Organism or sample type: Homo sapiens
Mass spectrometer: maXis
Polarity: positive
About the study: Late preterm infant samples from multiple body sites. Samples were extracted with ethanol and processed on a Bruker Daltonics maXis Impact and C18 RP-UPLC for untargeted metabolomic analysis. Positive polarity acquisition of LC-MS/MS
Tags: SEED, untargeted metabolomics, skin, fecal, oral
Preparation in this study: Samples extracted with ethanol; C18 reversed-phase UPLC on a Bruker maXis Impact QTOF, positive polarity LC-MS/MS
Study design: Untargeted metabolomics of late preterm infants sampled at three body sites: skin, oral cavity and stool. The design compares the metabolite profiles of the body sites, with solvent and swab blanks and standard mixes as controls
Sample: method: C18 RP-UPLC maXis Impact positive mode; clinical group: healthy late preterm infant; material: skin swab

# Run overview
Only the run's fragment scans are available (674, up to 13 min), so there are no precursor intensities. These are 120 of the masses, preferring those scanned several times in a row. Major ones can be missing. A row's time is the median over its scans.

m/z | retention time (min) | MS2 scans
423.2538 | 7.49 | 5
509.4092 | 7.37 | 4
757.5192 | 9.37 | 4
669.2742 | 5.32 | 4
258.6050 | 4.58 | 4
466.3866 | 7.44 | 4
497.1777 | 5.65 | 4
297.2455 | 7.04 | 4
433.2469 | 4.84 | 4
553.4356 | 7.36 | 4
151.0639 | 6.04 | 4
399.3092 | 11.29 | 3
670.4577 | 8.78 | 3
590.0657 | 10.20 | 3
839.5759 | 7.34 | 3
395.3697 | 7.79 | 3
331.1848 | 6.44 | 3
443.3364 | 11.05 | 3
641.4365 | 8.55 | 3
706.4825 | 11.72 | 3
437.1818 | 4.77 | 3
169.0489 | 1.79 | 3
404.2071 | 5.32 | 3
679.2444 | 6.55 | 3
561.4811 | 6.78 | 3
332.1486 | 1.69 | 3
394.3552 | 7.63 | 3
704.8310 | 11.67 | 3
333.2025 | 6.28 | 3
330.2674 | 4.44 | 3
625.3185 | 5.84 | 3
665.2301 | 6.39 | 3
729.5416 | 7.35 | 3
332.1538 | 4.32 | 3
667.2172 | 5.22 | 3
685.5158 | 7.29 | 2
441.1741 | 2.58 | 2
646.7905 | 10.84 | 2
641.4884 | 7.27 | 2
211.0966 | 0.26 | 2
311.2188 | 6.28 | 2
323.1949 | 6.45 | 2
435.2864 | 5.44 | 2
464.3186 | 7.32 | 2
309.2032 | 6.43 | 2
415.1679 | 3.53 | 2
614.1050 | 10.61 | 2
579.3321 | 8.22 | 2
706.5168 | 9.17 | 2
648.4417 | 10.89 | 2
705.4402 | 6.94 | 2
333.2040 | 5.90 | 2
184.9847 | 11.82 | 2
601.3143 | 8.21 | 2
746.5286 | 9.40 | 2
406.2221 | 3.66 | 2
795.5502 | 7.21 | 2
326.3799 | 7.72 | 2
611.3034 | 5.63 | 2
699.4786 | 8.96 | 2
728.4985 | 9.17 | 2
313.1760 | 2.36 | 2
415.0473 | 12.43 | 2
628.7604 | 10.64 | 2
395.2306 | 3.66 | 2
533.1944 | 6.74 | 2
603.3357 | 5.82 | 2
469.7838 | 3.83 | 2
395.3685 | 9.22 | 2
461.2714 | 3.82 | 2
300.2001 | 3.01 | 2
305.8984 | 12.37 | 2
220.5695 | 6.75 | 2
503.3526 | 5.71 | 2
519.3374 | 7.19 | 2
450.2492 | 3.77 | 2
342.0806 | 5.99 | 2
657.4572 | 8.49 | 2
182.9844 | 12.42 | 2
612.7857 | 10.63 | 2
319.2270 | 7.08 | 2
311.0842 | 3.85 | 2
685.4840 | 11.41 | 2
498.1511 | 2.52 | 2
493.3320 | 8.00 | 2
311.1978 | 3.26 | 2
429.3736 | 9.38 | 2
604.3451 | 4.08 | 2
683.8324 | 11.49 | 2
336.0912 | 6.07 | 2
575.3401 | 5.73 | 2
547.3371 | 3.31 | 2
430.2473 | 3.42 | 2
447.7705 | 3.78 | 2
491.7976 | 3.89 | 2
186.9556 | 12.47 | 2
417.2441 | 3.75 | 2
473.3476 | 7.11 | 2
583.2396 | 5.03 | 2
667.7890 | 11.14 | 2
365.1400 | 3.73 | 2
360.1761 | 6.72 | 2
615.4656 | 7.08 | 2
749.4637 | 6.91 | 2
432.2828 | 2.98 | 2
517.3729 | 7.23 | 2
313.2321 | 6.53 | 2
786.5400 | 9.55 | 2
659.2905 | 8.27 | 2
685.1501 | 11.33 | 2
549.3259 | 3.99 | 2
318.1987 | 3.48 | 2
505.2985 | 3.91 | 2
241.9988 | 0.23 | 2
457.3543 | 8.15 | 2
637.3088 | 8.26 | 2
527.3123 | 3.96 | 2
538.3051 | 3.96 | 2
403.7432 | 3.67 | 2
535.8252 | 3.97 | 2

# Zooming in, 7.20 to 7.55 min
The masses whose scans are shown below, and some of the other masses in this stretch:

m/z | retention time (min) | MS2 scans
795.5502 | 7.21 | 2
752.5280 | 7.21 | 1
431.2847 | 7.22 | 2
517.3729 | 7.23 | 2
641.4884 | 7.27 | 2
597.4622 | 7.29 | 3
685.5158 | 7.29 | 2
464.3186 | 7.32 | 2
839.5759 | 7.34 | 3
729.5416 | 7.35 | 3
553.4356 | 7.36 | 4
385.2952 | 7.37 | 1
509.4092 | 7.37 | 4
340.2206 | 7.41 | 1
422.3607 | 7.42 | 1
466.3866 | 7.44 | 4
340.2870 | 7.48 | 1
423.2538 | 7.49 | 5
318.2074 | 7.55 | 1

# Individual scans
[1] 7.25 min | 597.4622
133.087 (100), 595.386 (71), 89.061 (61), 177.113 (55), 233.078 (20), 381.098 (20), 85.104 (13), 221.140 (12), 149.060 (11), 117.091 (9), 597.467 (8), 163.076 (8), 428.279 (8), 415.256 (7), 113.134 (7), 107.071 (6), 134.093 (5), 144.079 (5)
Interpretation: Likely formula C31H64O10 ([M+H]+, ion C31H65O10+). A better scan would help confirm this. Confidence 0.71.
Chance of each structure for C31H64O10 [M+H]+:
  CCCCCCCCCCCCCOCCOCCOCCOCCOCCOCCOCCOCCOCCO (16%)
  CC(C)CCCCCCCCCCOCCOCCOCCOCCOCCOCCOCCOCCOCCO (3%)
  something else (81%)
Peak assignments:
  89.061 C4H9O2+
  107.071 C4H11O3+
  113.134 C8H17+
  117.091 C6H13O2+
  133.087 C6H13O3+
  149.060 C9H9O2+
  163.076 C10H11O2+
  177.113 C8H17O4+
  221.140 C10H21O5+
  415.256 C18H39O10+

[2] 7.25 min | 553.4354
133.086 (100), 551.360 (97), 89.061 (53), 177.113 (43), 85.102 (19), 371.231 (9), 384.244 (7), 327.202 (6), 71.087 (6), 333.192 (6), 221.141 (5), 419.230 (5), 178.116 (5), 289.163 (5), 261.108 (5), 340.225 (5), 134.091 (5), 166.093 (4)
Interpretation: Likely formula C29H60O9 ([M+H]+, ion C29H61O9+). Confidence 0.88. Likely class: Organooxygen compounds. A better scan would help confirm this.
Chance of each structure for C29H60O9 [M+H]+:
  CCCCCCCCCCCCCOCCOCCOCCOCCOCCOCCOCCOCCO (19%)
  something else (81%)
Peak assignments:
  71.087 C5H11+
  85.102 C6H13+
  89.061 C4H9O2+
  133.086 C6H13O3+
  177.113 C8H17O4+
  221.141 C10H21O5+
  289.163 C14H25O6+
  327.202 C14H31O8+
  371.231 C16H35O9+

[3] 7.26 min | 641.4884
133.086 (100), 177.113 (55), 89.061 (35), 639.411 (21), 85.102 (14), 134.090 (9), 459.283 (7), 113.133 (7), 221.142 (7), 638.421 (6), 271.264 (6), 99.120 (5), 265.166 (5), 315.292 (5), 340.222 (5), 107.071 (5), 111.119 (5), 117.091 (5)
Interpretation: Likely formula C33H68O11 ([M+H]+, ion C33H69O11+). Confidence 0.83. Likely class: Organooxygen compounds. A better scan would help confirm this.
Chance of each structure for C33H68O11 [M+H]+:
  C13-Alcohol-10-ethoxylate, CCCCCCCCCCCCCOCCOCCOCCOCCOCCOCCOCCOCCOCCOCCO (27%)
  something else (73%)
Peak assignments:
  85.102 C6H13+
  89.061 C4H9O2+
  107.071 C4H11O3+
  113.133 C8H17+
  117.091 C6H13O2+
  133.086 C6H13O3+
  177.113 C8H17O4+
  265.166 C12H25O6+
  271.264 C17H35O2+
  315.292 C19H39O3+
  459.283 C20H43O11+

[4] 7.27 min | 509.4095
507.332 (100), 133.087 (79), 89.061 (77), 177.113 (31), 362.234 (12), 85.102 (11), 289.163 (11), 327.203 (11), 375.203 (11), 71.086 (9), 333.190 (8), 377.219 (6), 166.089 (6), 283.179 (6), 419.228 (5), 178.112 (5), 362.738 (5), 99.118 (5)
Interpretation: Ion formula probably C27H57O8+. Confidence 0.52.
Chance of each structure for C27H56O8 [M+H]+:
  CCCCCCCCCCCCCOCCOCCOCCOCCOCCOCCOCCO (21%)
  CC(C)CCCCCCCCCCOCCOCCOCCOCCOCCOCCOCCO (4%)
  something else (75%)
Peak assignments:
  71.086 C5H11+
  85.102 C6H13+
  99.118 C7H15+
  327.203 C14H31O8+

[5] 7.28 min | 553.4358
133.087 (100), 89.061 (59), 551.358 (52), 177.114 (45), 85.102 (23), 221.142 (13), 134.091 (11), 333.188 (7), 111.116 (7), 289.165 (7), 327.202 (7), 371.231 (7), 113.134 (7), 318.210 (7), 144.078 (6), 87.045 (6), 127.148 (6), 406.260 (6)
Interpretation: Likely formula C29H60O9 ([M+H]+, ion C29H61O9+). Confidence 0.86. Likely class: Organooxygen compounds. A better scan would help confirm this.
Chance of each structure for C29H60O9 [M+H]+:
  CCCCCCCCCCCCCOCCOCCOCCOCCOCCOCCOCCOCCO (19%)
  something else (81%)
Peak assignments:
  85.102 C6H13+
  87.045 C4H7O2+
  89.061 C4H9O2+
  111.116 C8H15+
  113.134 C8H17+
  127.148 C9H19+
  133.087 C6H13O3+
  177.114 C8H17O4+
  289.165 C14H25O6+
  327.202 C14H31O8+
  371.231 C16H35O9+

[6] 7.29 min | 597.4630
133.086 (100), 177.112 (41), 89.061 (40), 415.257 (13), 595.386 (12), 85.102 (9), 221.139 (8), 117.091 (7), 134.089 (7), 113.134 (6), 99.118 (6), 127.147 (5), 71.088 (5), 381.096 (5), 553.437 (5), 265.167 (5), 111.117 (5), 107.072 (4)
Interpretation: Likely formula C31H64O10 ([M+H]+, ion C31H65O10+). Confidence 0.84. Likely class: Organooxygen compounds. A better scan would help confirm this.
Chance of each structure for C31H64O10 [M+H]+:
  CCCCCCCCCCCCCOCCOCCOCCOCCOCCOCCOCCOCCOCCO (21%)
  CC(C)CCCCCCCCCCOCCOCCOCCOCCOCCOCCOCCOCCOCCO (3%)
  CCCCCCCCCCC(C)COCCOCCOCCOCCOCCOCCOCCOCCOCCO (3%)
  something else (73%)
Peak assignments:
  85.102 C6H13+
  89.061 C4H9O2+
  99.118 C7H15+
  107.072 C4H11O3+
  111.117 C8H15+
  113.134 C8H17+
  117.091 C6H13O2+
  127.147 C9H19+
  133.086 C6H13O3+
  177.112 C8H17O4+
  221.139 C10H21O5+
  265.167 C12H25O6+
  415.257 C18H39O10+
  553.437 C29H61O9+ (loss of C2H4O)

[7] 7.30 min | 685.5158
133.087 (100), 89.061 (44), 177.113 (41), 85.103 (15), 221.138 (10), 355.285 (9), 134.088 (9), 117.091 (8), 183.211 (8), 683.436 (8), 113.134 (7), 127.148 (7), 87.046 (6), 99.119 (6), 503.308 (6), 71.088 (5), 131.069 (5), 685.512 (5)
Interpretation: [M+H]+ of C35H72O12; a weak lead is CCCCCCCCCCCCCOCCOCCOCCOCCOCCOCCOCCOCCOCCOCCOCCO or something close to it. Confidence 0.50. Likely class: Organooxygen compounds.
Chance of each structure for C35H72O12 [M+H]+:
  CCCCCCCCCCCCCOCCOCCOCCOCCOCCOCCOCCOCCOCCOCCOCCO (42%)
  CC(C)CCCCCCCCCCOCCOCCOCCOCCOCCOCCOCCOCCOCCOCCOCCO (5%)
  something else (53%)
Peak assignments:
  89.061 C4H9O2+
  99.119 C7H15+
  113.134 C8H17+
  117.091 C6H13O2+
  127.148 C9H19+
  131.069 C6H11O3+
  133.087 C6H13O3+
  177.113 C8H17O4+
  183.211 C13H27+
  221.138 C10H21O5+
  355.285 C21H39O4+
  503.308 C22H47O12+
  685.512 precursor

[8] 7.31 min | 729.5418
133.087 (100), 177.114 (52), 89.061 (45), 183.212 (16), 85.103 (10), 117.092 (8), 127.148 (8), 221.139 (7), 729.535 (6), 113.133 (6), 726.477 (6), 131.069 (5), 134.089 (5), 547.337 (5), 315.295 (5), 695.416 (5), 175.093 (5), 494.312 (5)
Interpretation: Ion formula probably C37H77O13+. This ion alone may not settle the call. Confidence 0.84.
Peak assignments:
  85.103 C6H13+
  89.061 C4H9O2+
  113.133 C8H17+
  117.092 C6H13O2+
  127.148 C9H19+
  131.069 C6H11O3+
  133.087 C6H13O3+
  177.114 C8H17O4+
  183.212 C13H27+
  221.139 C10H21O5+
  547.337 C24H51O13+
  729.535 precursor

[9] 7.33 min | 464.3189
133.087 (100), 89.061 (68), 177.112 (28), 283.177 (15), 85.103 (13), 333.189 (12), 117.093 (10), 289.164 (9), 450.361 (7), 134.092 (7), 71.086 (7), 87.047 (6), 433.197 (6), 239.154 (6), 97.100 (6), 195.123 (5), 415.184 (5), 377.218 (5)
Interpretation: By mass alone: 117.093 C6H13O2+, 97.100 C7H13+, 89.061 C4H9O2+, 85.103 C6H13+, 71.086 C5H11+. Possible markers: 89.061 (polyethylene glycol unit).

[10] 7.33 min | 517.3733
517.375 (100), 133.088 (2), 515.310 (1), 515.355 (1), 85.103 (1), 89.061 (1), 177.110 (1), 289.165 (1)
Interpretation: [M+Na]+ of C26H54O8; a weak lead is Dodecylheptaglycol, CCCCCCCCCCCCOCCOCCOCCOCCOCCOCCOCCO or something close to it. Confidence 0.61. Likely class: Organooxygen compounds.
Peak assignments:
  85.103 C6H13+
  89.061 C4H9O2+
  133.088 C6H13O3+
  177.110 C8H17O4+
  289.165 C12H26NaO6+
  517.375 precursor

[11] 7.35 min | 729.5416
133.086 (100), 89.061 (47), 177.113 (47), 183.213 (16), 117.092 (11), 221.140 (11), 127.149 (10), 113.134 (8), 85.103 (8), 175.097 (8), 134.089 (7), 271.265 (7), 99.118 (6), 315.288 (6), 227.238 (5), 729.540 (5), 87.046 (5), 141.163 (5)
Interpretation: Ion formula probably C37H77O13+. This ion alone may not settle the call. Confidence 0.76.
Peak assignments:
  85.103 C6H13+
  89.061 C4H9O2+
  99.118 C7H15+
  113.134 C8H17+
  117.092 C6H13O2+
  127.149 C9H19+
  133.086 C6H13O3+
  141.163 C10H21+
  175.097 C8H15O4+
  177.113 C8H17O4+
  183.213 C13H27+
  221.140 C10H21O5+
  227.238 C15H31O+
  271.265 C17H35O2+
  315.288 C19H39O3+
  729.540 precursor

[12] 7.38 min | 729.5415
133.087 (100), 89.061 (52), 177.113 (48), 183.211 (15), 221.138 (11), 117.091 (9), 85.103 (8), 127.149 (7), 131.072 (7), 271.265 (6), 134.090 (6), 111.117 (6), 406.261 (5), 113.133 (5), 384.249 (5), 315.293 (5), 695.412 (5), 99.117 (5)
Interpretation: [M+H]+ of C37H76O13; a weak lead is CCCCCCCCCCCCCOCCOCCOCCOCCOCCOCCOCCOCCOCCOCCOCCOCCO or something close to it. Confidence 0.51. Likely class: Organooxygen compounds.
Chance of each structure for C37H76O13 [M+H]+:
  CCCCCCCCCCCCCOCCOCCOCCOCCOCCOCCOCCOCCOCCOCCOCCOCCO (36%)
  CC(C)CCCCCCCCCCOCCOCCOCCOCCOCCOCCOCCOCCOCCOCCOCCOCCO (6%)
  CCCCCCC(CCCCC)COCCOCCOCCOCCOCCOCCOCCOCCOCCOCCOCCOCCO (5%)
  CCCCCCCC(CCCCC)OCCOCCOCCOCCOCCOCCOCCOCCOCCOCCOCCOCCO (4%)
  something else (49%)
Peak assignments:
  85.103 C6H13+
  89.061 C4H9O2+
  99.117 C7H15+
  111.117 C8H15+
  113.133 C8H17+
  117.091 C6H13O2+
  127.149 C9H19+
  131.072 C6H11O3+
  133.087 C6H13O3+
  177.113 C8H17O4+
  183.211 C13H27+
  221.138 C10H21O5+
  271.265 C17H35O2+
  315.293 C19H39O3+

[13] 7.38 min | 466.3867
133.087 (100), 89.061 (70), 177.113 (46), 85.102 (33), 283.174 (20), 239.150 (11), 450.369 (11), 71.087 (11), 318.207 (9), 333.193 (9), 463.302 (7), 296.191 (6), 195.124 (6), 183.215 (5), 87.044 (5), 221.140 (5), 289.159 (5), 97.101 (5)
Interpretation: By mass alone: 89.061 C4H9O2+, 85.102 C6H13+, 71.087 C5H11+. Possible markers: 89.061 (polyethylene glycol unit).

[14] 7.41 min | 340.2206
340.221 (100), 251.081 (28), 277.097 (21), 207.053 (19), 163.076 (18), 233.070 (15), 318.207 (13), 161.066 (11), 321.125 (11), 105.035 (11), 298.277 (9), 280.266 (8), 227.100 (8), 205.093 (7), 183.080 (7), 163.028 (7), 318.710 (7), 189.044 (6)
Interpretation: Unknown.

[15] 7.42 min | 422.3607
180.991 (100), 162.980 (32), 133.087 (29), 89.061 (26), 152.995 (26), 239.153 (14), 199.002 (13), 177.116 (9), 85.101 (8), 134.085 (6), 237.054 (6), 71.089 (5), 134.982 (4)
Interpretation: By mass alone: 89.061 C4H9O2+, 85.101 C6H13+. Possible markers: 89.061 (polyethylene glycol unit).

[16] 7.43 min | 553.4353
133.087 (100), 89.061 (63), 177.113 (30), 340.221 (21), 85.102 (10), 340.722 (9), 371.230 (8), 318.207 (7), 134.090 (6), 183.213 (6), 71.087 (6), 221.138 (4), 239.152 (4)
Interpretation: Likely formula C29H60O9 ([M+H]+, ion C29H61O9+). Confidence 0.81. Likely class: Organooxygen compounds. A better scan would help confirm this.
Chance of each structure for C29H60O9 [M+H]+:
  CCCCCCCCCCCCCOCCOCCOCCOCCOCCOCCOCCOCCO (19%)
  something else (81%)
Peak assignments:
  71.087 C5H11+
  85.102 C6H13+
  89.061 C4H9O2+
  133.087 C6H13O3+
  177.113 C8H17O4+
  183.213 C13H27+
  221.138 C10H21O5+
  239.152 C10H23O6+
  371.230 C16H35O9+

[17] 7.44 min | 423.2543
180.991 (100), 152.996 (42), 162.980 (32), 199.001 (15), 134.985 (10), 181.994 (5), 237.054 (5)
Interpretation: [M+H]+ of C20H39O7P; best candidate, uncertain: dibutyl 2-dibutoxyphosphorylbutanedioate, CCCCOC(=O)CC(C(=O)OCCCC)P(=O)(OCCCC)OCCCC. A better scan would help confirm this. Confidence 0.51.
Chance of each structure for C20H39O7P [M+H]+:
  dibutyl 2-dibutoxyphosphorylbutanedioate, CCCCOC(=O)CC(C(=O)OCCCC)P(=O)(OCCCC)OCCCC (51%)
  something else (49%)
Peak assignments:
  134.985 C3H4O4P+
  152.996 C3H6O5P+
  162.980 C4H4O5P+
  180.991 C4H6O6P+
  237.054 C8H14O6P+

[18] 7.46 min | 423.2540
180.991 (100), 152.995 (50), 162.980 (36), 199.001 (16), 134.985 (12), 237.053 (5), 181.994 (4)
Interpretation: [M+H]+ of C20H39O7P; best candidate, uncertain: dibutyl 2-dibutoxyphosphorylbutanedioate, CCCCOC(=O)CC(C(=O)OCCCC)P(=O)(OCCCC)OCCCC. A better scan would help confirm this. Confidence 0.57.
Chance of each structure for C20H39O7P [M+H]+:
  dibutyl 2-dibutoxyphosphorylbutanedioate, CCCCOC(=O)CC(C(=O)OCCCC)P(=O)(OCCCC)OCCCC (57%)
  something else (43%)
Peak assignments:
  134.985 C3H4O4P+
  152.995 C3H6O5P+
  162.980 C4H4O5P+
  180.991 C4H6O6P+
  237.053 C8H14O6P+

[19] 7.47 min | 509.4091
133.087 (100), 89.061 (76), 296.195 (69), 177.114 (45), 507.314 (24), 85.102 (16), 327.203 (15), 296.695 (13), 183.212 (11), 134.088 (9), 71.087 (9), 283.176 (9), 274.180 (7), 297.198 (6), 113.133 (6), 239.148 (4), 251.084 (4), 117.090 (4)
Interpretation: Likely formula C27H56O8 ([M+H]+, ion C27H57O8+). Confidence 0.83. Likely class: Organooxygen compounds. A better scan would help confirm this.
Chance of each structure for C27H56O8 [M+H]+:
  CCCCCCCCCCCCCOCCOCCOCCOCCOCCOCCOCCO (10%)
  CC(C)CCCCCCCCCCOCCOCCOCCOCCOCCOCCOCCO (8%)
  something else (82%)
Peak assignments:
  71.087 C5H11+
  85.102 C6H13+
  113.133 C8H17+
  117.090 C6H13O2+
  183.212 C13H27+
  239.148 C10H23O6+
  283.176 C12H27O7+
  327.203 C14H31O8+

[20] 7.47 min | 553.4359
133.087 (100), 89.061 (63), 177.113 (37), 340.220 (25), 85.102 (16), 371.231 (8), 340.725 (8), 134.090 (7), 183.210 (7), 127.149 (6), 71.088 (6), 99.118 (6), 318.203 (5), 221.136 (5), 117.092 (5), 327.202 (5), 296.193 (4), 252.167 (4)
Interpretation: Likely formula C29H60O9 ([M+H]+, ion C29H61O9+). Confidence 0.80. Likely class: Organooxygen compounds. A better scan would help confirm this.
Chance of each structure for C29H60O9 [M+H]+:
  CCCCCCCCCCCCCOCCOCCOCCOCCOCCOCCOCCOCCO (17%)
  something else (83%)
Peak assignments:
  85.102 C6H13+
  89.061 C4H9O2+
  99.118 C7H15+
  117.092 C6H13O2+
  127.149 C9H19+
  133.087 C6H13O3+
  177.113 C8H17O4+
  183.210 C13H27+
  327.202 C14H31O8+
  371.231 C16H35O9+

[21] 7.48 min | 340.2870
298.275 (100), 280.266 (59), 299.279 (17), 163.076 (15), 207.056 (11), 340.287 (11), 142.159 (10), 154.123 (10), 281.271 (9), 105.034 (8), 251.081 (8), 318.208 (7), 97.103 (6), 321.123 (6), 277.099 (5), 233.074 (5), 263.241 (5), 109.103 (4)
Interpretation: Ion formula probably C20H38NO3+. A better scan would help confirm this. Confidence 0.74.
Peak assignments:
  97.103 C7H13+
  105.034 C7H5O+
  142.159 C9H20N+
  154.123 C9H16NO+
  163.076 C10H11O2+
  280.266 C18H34NO+ (loss of C2H4O2)
  298.275 C18H36NO2+ (loss of C2H2O)
  340.287 precursor

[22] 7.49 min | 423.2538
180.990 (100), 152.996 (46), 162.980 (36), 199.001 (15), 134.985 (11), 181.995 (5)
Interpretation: [M+H]+ of C20H39O7P; best candidate, uncertain: dibutyl 2-dibutoxyphosphorylbutanedioate, CCCCOC(=O)CC(C(=O)OCCCC)P(=O)(OCCCC)OCCCC. A better scan would help confirm this. Confidence 0.57.
Chance of each structure for C20H39O7P [M+H]+:
  dibutyl 2-dibutoxyphosphorylbutanedioate, CCCCOC(=O)CC(C(=O)OCCCC)P(=O)(OCCCC)OCCCC (57%)
  something else (43%)
Peak assignments:
  134.985 C3H4O4P+
  152.996 C3H6O5P+
  162.980 C4H4O5P+
  180.990 C4H6O6P+

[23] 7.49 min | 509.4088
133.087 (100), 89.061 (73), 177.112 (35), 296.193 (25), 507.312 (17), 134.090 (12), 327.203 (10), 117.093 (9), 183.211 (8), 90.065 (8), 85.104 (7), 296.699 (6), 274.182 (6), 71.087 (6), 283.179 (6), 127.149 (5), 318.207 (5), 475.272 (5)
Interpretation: Likely formula C27H56O8 ([M+H]+, ion C27H57O8+). Confidence 0.88. Likely class: Organooxygen compounds. A better scan would help confirm this.
Chance of each structure for C27H56O8 [M+H]+:
  CCCCCCCCCCCCCOCCOCCOCCOCCOCCOCCOCCO (10%)
  CC(C)CCCCCCCCCCOCCOCCOCCOCCOCCOCCOCCO (8%)
  something else (82%)
Peak assignments:
  71.087 C5H11+
  117.093 C6H13O2+
  127.149 C9H19+
  183.211 C13H27+
  327.203 C14H31O8+

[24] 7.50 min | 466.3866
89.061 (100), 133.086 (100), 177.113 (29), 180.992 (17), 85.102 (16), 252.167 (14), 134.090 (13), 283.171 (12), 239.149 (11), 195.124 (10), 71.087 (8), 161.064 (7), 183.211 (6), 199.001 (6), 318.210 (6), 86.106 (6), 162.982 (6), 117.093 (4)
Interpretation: By mass alone: 89.061 C4H9O2+, 85.102 C6H13+, 71.087 C5H11+. Possible markers: 89.061 (polyethylene glycol unit).

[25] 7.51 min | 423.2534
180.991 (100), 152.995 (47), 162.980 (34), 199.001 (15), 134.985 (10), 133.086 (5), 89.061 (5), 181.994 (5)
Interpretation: [M+H]+ of C20H39O7P; best candidate, uncertain: dibutyl 2-dibutoxyphosphorylbutanedioate, CCCCOC(=O)CC(C(=O)OCCCC)P(=O)(OCCCC)OCCCC. A better scan would help confirm this. Confidence 0.57.
Chance of each structure for C20H39O7P [M+H]+:
  dibutyl 2-dibutoxyphosphorylbutanedioate, CCCCOC(=O)CC(C(=O)OCCCC)P(=O)(OCCCC)OCCCC (57%)
  something else (43%)
Peak assignments:
  89.061 C4H9O2+
  133.086 C6H13O3+
  134.985 C3H4O4P+
  152.995 C3H6O5P+
  162.980 C4H4O5P+
  180.991 C4H6O6P+

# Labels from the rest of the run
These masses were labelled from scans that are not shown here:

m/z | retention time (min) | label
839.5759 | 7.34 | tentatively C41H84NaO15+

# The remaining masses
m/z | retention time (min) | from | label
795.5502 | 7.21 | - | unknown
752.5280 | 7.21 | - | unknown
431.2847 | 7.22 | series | likely a PEG-type polymer or detergent, in a series 44.026 Da apart in neutral mass
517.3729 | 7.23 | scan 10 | tentatively Dodecylheptaglycol or an isomer, C26H54O8 [M+Na]+, usually a lab contaminant
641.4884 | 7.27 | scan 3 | probably C33H68O11 [M+H]+
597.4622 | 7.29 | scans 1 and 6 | probably C31H64O10 [M+H]+
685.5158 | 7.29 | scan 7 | tentatively CCCCCCCCCCCCCOCCOCCOCCOCCOCCOCCOCCOCCOCCOCCOCCO or an isomer, C35H72O12 [M+H]+, usually a lab contaminant
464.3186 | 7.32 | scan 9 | unknown
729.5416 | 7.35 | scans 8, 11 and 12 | tentatively CCCCCCCCCCCCCOCCOCCOCCOCCOCCOCCOCCOCCOCCOCCOCCOCCO or an isomer, C37H76O13 [M+H]+, usually a lab contaminant
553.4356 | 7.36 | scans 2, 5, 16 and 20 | probably C29H60O9 [M+H]+
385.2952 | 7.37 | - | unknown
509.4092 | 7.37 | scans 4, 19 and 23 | probably C27H56O8 [M+H]+
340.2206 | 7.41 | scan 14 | unknown
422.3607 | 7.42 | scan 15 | unknown
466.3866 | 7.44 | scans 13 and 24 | unknown
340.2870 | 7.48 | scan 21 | tentatively C20H38NO3+
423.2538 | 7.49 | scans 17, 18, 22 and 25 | tentatively dibutyl 2-dibutoxyphosphorylbutanedioate, C20H39O7P [M+H]+, usually a lab contaminant
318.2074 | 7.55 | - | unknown